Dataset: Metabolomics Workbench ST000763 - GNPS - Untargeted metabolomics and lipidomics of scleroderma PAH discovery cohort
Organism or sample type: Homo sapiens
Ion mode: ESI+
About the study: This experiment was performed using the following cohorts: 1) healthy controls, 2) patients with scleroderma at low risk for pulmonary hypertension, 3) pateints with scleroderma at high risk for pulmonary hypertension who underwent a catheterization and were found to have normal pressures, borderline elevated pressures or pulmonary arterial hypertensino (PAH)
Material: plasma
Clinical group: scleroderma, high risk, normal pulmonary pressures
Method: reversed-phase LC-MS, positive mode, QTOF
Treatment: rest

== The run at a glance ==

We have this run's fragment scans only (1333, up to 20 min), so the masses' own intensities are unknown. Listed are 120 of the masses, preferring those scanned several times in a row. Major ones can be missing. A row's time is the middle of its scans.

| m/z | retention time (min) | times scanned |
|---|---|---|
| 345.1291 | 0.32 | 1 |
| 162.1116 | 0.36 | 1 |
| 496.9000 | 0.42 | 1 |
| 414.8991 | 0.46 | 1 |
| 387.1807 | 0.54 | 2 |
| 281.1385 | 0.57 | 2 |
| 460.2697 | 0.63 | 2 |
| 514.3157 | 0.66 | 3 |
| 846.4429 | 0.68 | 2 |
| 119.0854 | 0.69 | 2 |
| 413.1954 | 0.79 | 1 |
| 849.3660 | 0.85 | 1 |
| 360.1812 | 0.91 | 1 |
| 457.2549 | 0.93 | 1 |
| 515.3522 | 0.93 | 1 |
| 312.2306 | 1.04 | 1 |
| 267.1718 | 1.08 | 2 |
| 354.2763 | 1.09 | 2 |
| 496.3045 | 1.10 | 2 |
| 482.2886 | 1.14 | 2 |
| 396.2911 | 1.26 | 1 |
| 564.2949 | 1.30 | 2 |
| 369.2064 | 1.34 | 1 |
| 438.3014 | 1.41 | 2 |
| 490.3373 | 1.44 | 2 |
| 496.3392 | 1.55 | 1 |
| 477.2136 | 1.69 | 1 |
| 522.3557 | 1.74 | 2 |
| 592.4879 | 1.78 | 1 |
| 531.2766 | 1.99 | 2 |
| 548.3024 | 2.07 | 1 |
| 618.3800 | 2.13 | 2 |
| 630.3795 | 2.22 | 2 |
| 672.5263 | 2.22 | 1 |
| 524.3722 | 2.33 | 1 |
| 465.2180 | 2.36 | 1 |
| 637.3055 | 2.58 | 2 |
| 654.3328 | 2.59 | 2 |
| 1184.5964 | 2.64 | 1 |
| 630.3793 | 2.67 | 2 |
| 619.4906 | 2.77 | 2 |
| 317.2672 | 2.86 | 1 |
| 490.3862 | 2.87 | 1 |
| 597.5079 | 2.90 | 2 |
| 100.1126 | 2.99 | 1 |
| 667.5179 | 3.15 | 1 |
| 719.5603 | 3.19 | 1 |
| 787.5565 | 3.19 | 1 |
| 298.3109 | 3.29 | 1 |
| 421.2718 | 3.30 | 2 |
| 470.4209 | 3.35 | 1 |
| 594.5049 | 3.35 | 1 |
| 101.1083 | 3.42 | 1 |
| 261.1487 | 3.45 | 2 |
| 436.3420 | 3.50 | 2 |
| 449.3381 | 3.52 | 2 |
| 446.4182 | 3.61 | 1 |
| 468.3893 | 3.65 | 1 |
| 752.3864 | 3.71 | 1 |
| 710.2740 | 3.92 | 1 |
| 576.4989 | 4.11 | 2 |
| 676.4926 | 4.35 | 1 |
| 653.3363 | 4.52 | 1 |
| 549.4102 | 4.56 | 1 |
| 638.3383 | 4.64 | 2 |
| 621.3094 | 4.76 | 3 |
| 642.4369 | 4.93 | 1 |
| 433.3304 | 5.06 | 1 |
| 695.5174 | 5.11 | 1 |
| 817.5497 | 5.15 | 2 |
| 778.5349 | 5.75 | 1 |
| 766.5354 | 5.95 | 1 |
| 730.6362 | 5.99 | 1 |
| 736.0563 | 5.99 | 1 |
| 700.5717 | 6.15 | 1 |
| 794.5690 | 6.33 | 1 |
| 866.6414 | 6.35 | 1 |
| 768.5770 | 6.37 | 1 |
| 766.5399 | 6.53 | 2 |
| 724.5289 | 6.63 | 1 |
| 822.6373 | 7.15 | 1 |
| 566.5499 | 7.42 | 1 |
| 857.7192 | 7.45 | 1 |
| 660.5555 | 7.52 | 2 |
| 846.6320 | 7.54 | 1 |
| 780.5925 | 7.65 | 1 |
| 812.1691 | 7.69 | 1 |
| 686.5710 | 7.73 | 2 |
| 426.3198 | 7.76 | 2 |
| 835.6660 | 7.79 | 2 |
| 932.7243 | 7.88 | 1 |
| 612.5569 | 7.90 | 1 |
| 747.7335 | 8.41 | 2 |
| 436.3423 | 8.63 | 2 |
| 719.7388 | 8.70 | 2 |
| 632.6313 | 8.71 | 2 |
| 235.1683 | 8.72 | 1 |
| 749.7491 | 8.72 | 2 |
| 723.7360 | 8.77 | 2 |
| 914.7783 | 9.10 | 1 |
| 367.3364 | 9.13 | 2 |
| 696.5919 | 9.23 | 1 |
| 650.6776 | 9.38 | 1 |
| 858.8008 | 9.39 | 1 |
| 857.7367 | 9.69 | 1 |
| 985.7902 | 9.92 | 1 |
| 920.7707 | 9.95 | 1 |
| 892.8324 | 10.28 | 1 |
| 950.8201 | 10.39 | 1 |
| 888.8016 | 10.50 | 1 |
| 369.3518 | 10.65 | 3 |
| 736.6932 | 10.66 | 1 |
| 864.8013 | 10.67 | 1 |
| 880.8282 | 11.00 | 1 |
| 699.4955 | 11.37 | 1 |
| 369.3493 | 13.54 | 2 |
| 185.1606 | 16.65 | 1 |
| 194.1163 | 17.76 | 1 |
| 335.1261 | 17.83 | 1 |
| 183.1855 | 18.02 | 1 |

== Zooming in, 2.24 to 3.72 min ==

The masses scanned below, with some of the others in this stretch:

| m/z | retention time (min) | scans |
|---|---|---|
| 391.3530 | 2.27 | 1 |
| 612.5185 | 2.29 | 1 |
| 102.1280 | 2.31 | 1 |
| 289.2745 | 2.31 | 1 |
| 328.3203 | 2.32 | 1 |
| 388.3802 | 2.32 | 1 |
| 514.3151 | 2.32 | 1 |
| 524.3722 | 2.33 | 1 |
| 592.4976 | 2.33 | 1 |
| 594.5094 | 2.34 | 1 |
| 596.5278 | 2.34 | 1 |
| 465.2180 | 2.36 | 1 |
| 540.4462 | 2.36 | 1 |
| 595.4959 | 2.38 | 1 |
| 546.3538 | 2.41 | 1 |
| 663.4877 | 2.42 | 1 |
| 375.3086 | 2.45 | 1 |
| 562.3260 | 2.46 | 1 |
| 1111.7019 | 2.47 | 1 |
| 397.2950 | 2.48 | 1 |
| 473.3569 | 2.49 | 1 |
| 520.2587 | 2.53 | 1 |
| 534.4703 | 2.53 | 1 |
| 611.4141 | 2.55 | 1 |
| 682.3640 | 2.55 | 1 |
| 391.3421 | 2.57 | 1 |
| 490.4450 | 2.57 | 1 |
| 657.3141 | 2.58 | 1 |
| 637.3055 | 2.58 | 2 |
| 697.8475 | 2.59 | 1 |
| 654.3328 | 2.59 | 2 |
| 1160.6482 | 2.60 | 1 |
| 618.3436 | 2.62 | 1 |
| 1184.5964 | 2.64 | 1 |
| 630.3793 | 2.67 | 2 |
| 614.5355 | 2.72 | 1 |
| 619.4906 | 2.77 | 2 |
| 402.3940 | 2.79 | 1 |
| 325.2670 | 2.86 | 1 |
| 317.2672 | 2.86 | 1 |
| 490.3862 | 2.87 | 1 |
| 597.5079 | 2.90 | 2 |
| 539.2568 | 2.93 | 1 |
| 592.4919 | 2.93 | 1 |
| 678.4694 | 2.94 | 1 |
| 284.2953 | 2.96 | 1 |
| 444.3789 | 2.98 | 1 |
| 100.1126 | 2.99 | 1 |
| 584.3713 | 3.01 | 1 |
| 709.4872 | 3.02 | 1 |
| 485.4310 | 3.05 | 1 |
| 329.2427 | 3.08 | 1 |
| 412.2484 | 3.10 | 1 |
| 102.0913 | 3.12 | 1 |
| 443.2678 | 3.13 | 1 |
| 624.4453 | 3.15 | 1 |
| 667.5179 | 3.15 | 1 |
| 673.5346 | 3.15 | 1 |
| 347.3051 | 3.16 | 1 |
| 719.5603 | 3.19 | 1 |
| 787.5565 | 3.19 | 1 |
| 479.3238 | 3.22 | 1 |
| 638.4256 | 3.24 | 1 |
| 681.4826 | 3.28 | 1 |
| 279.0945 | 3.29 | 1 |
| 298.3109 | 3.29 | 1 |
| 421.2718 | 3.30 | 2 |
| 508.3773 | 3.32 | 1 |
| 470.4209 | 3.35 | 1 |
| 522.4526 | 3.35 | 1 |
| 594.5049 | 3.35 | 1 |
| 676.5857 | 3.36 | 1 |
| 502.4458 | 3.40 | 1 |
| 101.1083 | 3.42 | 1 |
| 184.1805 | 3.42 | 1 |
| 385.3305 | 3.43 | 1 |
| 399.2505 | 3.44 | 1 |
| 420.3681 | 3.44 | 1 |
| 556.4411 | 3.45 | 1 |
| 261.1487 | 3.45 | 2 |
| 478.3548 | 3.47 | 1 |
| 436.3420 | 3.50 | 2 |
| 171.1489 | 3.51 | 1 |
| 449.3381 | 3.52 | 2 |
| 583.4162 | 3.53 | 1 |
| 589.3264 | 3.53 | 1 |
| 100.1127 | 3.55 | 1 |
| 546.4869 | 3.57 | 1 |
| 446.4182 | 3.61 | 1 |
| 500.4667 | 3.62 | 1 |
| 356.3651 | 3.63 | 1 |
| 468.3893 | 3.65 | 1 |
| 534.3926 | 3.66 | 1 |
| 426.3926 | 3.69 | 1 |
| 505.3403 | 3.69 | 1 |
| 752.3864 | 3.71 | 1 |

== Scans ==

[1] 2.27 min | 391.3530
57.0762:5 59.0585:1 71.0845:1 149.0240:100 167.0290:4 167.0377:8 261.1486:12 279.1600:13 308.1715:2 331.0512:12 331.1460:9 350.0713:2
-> Ion formula C21H47N2O4+; adduct and structure open. Another ion of the same compound would help confirm this.

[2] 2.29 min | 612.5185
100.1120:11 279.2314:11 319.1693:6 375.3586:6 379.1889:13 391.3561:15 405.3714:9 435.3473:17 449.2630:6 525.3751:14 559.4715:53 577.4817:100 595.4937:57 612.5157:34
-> C36H70NO6+; most likely C36H66O6 as [M+NH4]+. No structure assigned.
Fragment ions: 279.2314 = C18H31O2+; 391.3561 = C26H47O2+; 405.3714 = C27H49O2+; 559.4715 = C36H63O4+ (2 H2O + NH3 lost); 577.4817 = C36H65O5+ (H2O + NH3 lost); 595.4937 = C36H67O6+ (NH3 lost); 612.5157 = precursor

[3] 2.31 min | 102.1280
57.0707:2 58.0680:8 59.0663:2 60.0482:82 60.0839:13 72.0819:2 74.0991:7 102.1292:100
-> Best ion formula, uncertain: C6H16N+.

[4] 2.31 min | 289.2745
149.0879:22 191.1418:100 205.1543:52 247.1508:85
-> Best ion formula, uncertain: C17H37O3+. A better scan would help confirm this.

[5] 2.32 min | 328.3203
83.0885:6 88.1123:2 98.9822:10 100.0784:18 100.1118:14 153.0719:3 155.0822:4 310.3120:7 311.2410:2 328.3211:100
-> Best ion formula, uncertain: C20H42NO2+.

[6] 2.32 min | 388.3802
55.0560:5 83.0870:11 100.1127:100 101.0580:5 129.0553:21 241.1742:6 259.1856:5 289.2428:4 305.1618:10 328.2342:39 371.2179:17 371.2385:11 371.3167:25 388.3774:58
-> Fragments with one fitting formula: 129.0553 C6H9O3+, 100.1127 C6H14N+. No confident formula. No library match.

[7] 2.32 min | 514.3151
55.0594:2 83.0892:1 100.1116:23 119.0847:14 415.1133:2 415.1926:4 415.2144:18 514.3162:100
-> Fragments with one fitting formula: 100.1116 C6H14N+. Tentative formulas, best first: C30H44NO6+, score 0.19. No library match.

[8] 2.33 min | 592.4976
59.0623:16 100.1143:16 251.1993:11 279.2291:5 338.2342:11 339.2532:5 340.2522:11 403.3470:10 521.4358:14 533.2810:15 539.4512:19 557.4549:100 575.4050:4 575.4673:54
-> Best ion formula, uncertain: C36H66NO5+. A better scan would help confirm this.
Chance of each structure for C36H65NO5 [M+H]+: CC(C(O)C(O)C(O)C(O)C(O)CN)C1CCC2(C)C1CCC1(C)C2CCC2C3(C)CCC(C)C(C)(C)C3CCC21C (15%); something else (85%)
Fragment ions: 338.2342 = C19H32NO4+; 339.2532 = C20H35O4+; 403.3470 = C26H45NO2+•; 521.4358 = C36H57O2+; 557.4549 = C36H61O4+ (H2O + NH3 lost); 575.4673 = C36H63O5+ (NH3 lost)

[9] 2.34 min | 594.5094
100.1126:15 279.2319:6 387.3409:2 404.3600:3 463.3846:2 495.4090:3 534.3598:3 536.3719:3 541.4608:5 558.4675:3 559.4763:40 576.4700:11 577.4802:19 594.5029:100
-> Tentative formulas, best first: C36H68NO5+, score 0.88. If C36H68NO5+: fragments: 577.4802 C36H65O5+, 559.4763 C36H63O4+, 541.4608 C36H61O3+, 279.2319 C18H31O2+. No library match.

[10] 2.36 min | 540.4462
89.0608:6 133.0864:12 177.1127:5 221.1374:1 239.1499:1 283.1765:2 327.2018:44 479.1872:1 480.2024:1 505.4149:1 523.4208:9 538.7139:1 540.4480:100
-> C28H62NO8+; most likely C28H58O8 as [M+NH4]+. No structure assigned.
Chance of each structure for C28H58O8 [M+NH4]+: CCCCCCCCCCCCCCOCCOCCOCCOCCOCCOCCOCCO (26%); CCCCCCCCCCCCC(C)OCCOCCOCCOCCOCCOCCOCCO (in silico) (6%); something else (68%)
Fragment ions: 283.1765 = C12H27O7+; 327.2018 = C14H31O8+; 523.4208 = C28H59O8+ (NH3 lost); 540.4480 = precursor

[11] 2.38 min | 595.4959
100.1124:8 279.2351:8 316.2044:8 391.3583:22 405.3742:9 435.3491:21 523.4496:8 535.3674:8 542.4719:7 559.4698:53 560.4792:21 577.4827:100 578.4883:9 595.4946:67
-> C36H67O6+; most likely C36H66O6 as [M+H]+. No structure assigned.
Fragment ions: 391.3583 = C26H47O2+; 405.3742 = C27H49O2+; 435.3491 = C27H47O4+; 523.4496 = C36H59O2+; 559.4698 = C36H63O4+ (2 H2O lost); 560.4792 = C36H64O4+•; 577.4827 = C36H65O5+ (H2O lost); 595.4946 = precursor

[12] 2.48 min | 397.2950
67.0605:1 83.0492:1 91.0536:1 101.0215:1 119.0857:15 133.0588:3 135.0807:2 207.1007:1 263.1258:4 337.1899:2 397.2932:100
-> C21H42NaO5+; most likely C21H42O5 as [M+Na]+. No structure assigned. Another ion of the same compound would help confirm this.
Fragment ions: 91.0536 = C7H7+; 119.0857 = C9H11+; 135.0807 = C9H11O+; 397.2932 = precursor

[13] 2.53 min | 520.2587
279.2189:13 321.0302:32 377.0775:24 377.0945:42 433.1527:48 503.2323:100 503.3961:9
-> Precursor loses NH3 to 503.2323. No confident formula. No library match.

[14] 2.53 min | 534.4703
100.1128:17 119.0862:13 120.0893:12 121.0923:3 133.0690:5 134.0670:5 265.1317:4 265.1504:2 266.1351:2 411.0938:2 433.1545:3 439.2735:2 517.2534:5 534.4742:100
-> Fragments with one fitting formula: 119.0862 C9H11+, 100.1128 C6H14N+. No confident formula. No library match.

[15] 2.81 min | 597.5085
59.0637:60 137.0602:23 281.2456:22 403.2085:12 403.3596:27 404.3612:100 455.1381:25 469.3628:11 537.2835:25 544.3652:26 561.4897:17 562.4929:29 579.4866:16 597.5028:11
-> Best ion formula, uncertain: C36H69O6+. A better scan would help confirm this.

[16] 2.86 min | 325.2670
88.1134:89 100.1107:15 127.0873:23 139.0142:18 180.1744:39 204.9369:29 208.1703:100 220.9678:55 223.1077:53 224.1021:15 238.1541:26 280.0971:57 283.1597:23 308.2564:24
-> No confident formula. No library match.

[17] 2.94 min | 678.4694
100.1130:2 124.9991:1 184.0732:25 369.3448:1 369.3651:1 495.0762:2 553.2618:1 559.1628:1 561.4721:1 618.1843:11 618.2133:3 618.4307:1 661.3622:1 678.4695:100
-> C35H69NO9P+; most likely C35H68NO9P as [M+H]+. No structure assigned.
Fragment ions: 100.1130 = C6H14N+; 124.9991 = C2H6O4P+; 184.0732 = C5H15NO4P+; 678.4695 = precursor

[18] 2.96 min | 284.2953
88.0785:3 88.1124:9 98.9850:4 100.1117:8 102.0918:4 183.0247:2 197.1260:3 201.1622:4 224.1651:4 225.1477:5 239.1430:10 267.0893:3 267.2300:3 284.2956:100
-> C18H38NO+; most likely C18H37NO as [M+H]+. No structure assigned.

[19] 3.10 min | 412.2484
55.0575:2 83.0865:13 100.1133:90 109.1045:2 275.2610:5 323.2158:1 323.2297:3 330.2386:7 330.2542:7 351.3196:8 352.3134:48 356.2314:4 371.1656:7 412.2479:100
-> Fragments with one fitting formula: 100.1133 C6H14N+, 83.0865 C6H11+. No confident formula. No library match.

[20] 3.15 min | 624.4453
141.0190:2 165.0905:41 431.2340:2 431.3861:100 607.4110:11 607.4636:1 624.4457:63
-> Ion formula C35H62NO8+; adduct and structure open. A better scan would help confirm this.

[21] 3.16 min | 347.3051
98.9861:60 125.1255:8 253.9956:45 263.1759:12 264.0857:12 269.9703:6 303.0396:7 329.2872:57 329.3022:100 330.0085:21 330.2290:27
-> Best ion formula, uncertain: C20H44O2P+. A better scan would help confirm this.

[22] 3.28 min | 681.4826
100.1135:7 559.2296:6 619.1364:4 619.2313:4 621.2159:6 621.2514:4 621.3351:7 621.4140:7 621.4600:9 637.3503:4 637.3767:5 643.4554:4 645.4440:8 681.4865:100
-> Precursor loses C2H4O2 to 621.4600. No confident formula. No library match.

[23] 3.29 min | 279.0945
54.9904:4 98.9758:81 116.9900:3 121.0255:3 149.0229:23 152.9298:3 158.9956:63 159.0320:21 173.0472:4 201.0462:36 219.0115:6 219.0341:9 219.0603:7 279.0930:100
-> Ion formula C18H16OP+; adduct and structure open. Some main peaks are unassigned, so the spectrum may be mixed.

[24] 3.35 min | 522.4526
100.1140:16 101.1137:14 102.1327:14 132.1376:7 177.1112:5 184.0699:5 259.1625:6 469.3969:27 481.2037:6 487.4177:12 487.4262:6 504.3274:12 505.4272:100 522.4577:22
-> Best ion formula, uncertain: C32H60NO4+. A better scan would help confirm this.
Fragment ions: 487.4177 = C32H55O3+ (H2O + NH3 lost); 505.4272 = C32H57O4+ (NH3 lost); 522.4577 = precursor

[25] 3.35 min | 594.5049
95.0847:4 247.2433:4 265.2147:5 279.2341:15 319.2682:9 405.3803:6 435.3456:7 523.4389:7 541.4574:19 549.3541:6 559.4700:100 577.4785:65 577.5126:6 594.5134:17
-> Precursor loses NH3 to 577.4785, H2O + NH3 to 559.4700. Tentative formulas, best first: C31H68N3O7+, score 0.09. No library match.

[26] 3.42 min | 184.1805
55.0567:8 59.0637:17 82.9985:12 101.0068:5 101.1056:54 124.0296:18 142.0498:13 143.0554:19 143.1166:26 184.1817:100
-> Best ion formula, uncertain: C10H22N3+. Another ion of the same compound would help confirm this. Some main peaks are unassigned, so the spectrum may be mixed.

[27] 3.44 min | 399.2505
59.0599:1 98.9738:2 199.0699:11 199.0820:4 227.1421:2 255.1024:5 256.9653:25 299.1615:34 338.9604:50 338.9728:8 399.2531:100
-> Ion formula C18H40O7P+; adduct and structure open. A better scan would help confirm this.

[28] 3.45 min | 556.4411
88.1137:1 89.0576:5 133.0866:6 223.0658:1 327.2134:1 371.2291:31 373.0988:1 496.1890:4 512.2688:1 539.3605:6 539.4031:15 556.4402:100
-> Best ion formula, uncertain: C28H62NO9+. The call may need more than this one scan.
Chance of each structure for C28H58O9 [M+NH4]+: Octaethylene glycol monododecyl ether, CCCCCCCCCCCCOCCOCCOCCOCCOCCOCCOCCOCCO (45%); something else (55%)
Fragment ions: 133.0866 = C6H13O3+; 371.2291 = C16H35O9+; 556.4402 = precursor

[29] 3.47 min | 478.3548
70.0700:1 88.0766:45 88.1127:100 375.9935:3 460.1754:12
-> Fragments with one fitting formula: 88.1127 C5H14N+, 88.0766 C4H10NO+. Tentative formulas, best first: C28H48NO5+, score 0.22. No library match.

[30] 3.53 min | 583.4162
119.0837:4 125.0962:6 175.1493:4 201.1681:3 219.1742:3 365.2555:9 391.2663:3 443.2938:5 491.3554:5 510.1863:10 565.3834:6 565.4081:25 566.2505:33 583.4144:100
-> Precursor loses H2O to 565.4081. No confident formula. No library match.

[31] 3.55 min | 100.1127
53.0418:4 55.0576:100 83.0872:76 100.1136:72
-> Ion formula C6H14N+; adduct and structure open.

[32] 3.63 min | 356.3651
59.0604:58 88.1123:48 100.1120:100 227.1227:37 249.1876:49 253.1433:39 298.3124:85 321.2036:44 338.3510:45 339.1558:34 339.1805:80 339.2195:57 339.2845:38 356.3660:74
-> Fragments with one fitting formula: 100.1120 C6H14N+, 88.1123 C5H14N+, 59.0604 C2H7N2+. No confident formula. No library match.

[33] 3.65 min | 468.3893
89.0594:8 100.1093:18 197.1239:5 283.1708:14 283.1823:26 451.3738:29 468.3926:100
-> Ion formula C24H54NO7+; adduct and structure open. A better scan would help confirm this.

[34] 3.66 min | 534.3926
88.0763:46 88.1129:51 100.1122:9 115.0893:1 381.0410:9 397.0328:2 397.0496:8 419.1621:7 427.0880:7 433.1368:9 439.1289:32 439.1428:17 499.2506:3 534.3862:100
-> Fragments with one fitting formula: 100.1122 C6H14N+, 88.1129 C5H14N+, 88.0763 C4H10NO+. No confident formula. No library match.

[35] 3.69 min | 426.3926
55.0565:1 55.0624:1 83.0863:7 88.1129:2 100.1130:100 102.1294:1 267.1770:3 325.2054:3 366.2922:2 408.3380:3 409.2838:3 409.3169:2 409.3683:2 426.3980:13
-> C26H52NO3+; most likely C26H51NO3 as [M+H]+. No structure assigned.
Fragment ions: 83.0863 = C6H11+; 100.1130 = C6H14N+; 426.3980 = precursor

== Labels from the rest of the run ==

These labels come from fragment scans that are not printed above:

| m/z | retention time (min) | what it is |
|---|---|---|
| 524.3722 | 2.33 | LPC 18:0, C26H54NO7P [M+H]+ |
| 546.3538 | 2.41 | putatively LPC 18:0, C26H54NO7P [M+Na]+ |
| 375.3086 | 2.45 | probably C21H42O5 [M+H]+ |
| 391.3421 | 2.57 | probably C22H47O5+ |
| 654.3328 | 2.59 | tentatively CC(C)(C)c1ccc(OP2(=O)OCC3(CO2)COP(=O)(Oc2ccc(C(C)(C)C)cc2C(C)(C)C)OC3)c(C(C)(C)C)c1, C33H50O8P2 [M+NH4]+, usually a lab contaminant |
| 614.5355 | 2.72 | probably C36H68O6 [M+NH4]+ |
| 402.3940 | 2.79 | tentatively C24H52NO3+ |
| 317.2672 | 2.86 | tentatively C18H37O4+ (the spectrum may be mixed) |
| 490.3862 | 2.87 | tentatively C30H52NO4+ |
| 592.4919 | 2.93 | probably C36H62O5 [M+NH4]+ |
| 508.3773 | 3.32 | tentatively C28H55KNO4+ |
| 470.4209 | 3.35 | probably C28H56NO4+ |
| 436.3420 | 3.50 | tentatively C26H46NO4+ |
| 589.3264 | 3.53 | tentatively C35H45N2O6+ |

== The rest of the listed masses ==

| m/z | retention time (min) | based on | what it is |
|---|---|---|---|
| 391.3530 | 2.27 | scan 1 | probably C21H47N2O4+ |
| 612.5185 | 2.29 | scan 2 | probably C36H66O6 [M+NH4]+ |
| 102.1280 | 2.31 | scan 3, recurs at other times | tentatively C6H16N+ (perhaps background, or a peak's tail) |
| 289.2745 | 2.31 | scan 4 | tentatively C17H37O3+ |
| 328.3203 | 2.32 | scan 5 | tentatively C20H42NO2+ |
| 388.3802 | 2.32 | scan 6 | not assigned |
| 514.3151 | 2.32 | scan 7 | not assigned |
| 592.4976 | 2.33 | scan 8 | tentatively C36H66NO5+ |
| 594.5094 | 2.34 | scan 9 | not assigned |
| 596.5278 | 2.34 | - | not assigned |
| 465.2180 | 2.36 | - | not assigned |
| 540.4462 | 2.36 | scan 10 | probably C28H58O8 [M+NH4]+, in a PEG-type series, so probably a contaminant |
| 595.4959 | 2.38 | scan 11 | probably C36H66O6 [M+H]+ |
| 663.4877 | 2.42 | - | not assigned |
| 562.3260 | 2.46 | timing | probably [M+K]+ of the molecule that gives 546.3538 (putatively LPC 18:0) |
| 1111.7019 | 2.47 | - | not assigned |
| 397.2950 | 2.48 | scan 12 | probably C21H42O5 [M+Na]+ |
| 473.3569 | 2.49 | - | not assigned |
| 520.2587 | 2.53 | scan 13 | not assigned |
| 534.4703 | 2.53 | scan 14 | not assigned |
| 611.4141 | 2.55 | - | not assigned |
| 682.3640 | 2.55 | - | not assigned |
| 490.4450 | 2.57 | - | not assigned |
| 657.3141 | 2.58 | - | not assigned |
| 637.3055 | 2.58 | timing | probably [M+H]+ of the molecule that gives 654.3328 (C33H50O8P2), usually a lab contaminant |
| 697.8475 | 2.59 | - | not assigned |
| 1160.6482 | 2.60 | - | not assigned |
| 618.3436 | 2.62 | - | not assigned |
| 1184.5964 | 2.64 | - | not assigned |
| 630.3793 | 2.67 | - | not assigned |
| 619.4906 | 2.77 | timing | probably [M+Na]+ of the molecule that gives 614.5355 (C36H68O6) |
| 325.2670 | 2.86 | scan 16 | not assigned |
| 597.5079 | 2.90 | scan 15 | tentatively C36H69O6+ |
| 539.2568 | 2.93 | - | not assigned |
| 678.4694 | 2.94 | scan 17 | probably C35H68NO9P [M+H]+ |
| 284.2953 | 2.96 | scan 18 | probably C18H37NO [M+H]+ |
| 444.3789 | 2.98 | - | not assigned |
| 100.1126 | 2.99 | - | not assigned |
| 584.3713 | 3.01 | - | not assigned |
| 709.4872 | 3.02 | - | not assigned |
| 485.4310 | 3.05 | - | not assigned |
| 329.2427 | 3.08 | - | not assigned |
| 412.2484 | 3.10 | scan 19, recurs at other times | not assigned (perhaps background, or a peak's tail) |
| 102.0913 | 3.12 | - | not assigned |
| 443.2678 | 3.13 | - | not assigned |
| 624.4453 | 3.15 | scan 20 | probably C35H62NO8+ |
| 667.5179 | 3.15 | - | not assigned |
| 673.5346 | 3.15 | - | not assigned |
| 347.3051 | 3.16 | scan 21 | tentatively C20H44O2P+ |
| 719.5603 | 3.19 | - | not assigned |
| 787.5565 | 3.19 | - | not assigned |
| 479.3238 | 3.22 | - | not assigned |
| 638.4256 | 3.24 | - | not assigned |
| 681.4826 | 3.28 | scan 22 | not assigned |
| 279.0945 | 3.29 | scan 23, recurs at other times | probably C18H16OP+ (the spectrum may be mixed) (perhaps background, or a peak's tail) |
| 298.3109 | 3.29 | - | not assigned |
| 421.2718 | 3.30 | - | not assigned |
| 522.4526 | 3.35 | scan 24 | tentatively C32H60NO4+ |
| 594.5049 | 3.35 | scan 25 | not assigned |
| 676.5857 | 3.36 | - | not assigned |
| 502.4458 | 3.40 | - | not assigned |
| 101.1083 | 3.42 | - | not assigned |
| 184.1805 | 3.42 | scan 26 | tentatively C10H22N3+ (the spectrum may be mixed) |
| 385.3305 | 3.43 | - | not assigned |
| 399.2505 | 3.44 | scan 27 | probably C18H40O7P+ |
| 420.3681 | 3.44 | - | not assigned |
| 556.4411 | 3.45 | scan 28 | tentatively C28H62NO9+ |
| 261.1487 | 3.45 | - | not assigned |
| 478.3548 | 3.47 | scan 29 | not assigned |
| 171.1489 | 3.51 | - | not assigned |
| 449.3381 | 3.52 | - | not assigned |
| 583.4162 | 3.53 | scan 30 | not assigned |
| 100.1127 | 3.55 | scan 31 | probably C6H14N+ |
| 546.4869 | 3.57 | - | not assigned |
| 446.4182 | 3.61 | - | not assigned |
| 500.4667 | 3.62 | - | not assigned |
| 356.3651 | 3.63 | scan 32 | not assigned |
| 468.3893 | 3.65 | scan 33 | probably C24H54NO7+ |
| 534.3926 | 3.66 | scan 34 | not assigned |
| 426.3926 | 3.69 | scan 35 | probably C26H51NO3 [M+H]+ |
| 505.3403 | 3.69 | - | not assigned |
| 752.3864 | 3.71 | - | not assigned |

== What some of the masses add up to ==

- At 2.41 min, 2 masses probably come from one molecule, putatively LPC 18:0 (C26H54NO7P): 546.3538 [M+Na]+ and 562.3260 [M+K]+.
- At 2.59 min, 2 masses probably come from one molecule, tentatively CC(C)(C)c1ccc(OP2(=O)OCC3(CO2)COP(=O)(Oc2ccc(C(C)(C)C)cc2C(C)(C)C)OC3)c(C(C)(C)C)c1 (C33H50O8P2), usually a lab contaminant: 654.3328 [M+NH4]+ and 637.3055 [M+H]+.
- At 2.72 min, 2 masses probably come from one molecule, C36H68O6: 614.5355 [M+NH4]+ and 619.4906 [M+Na]+.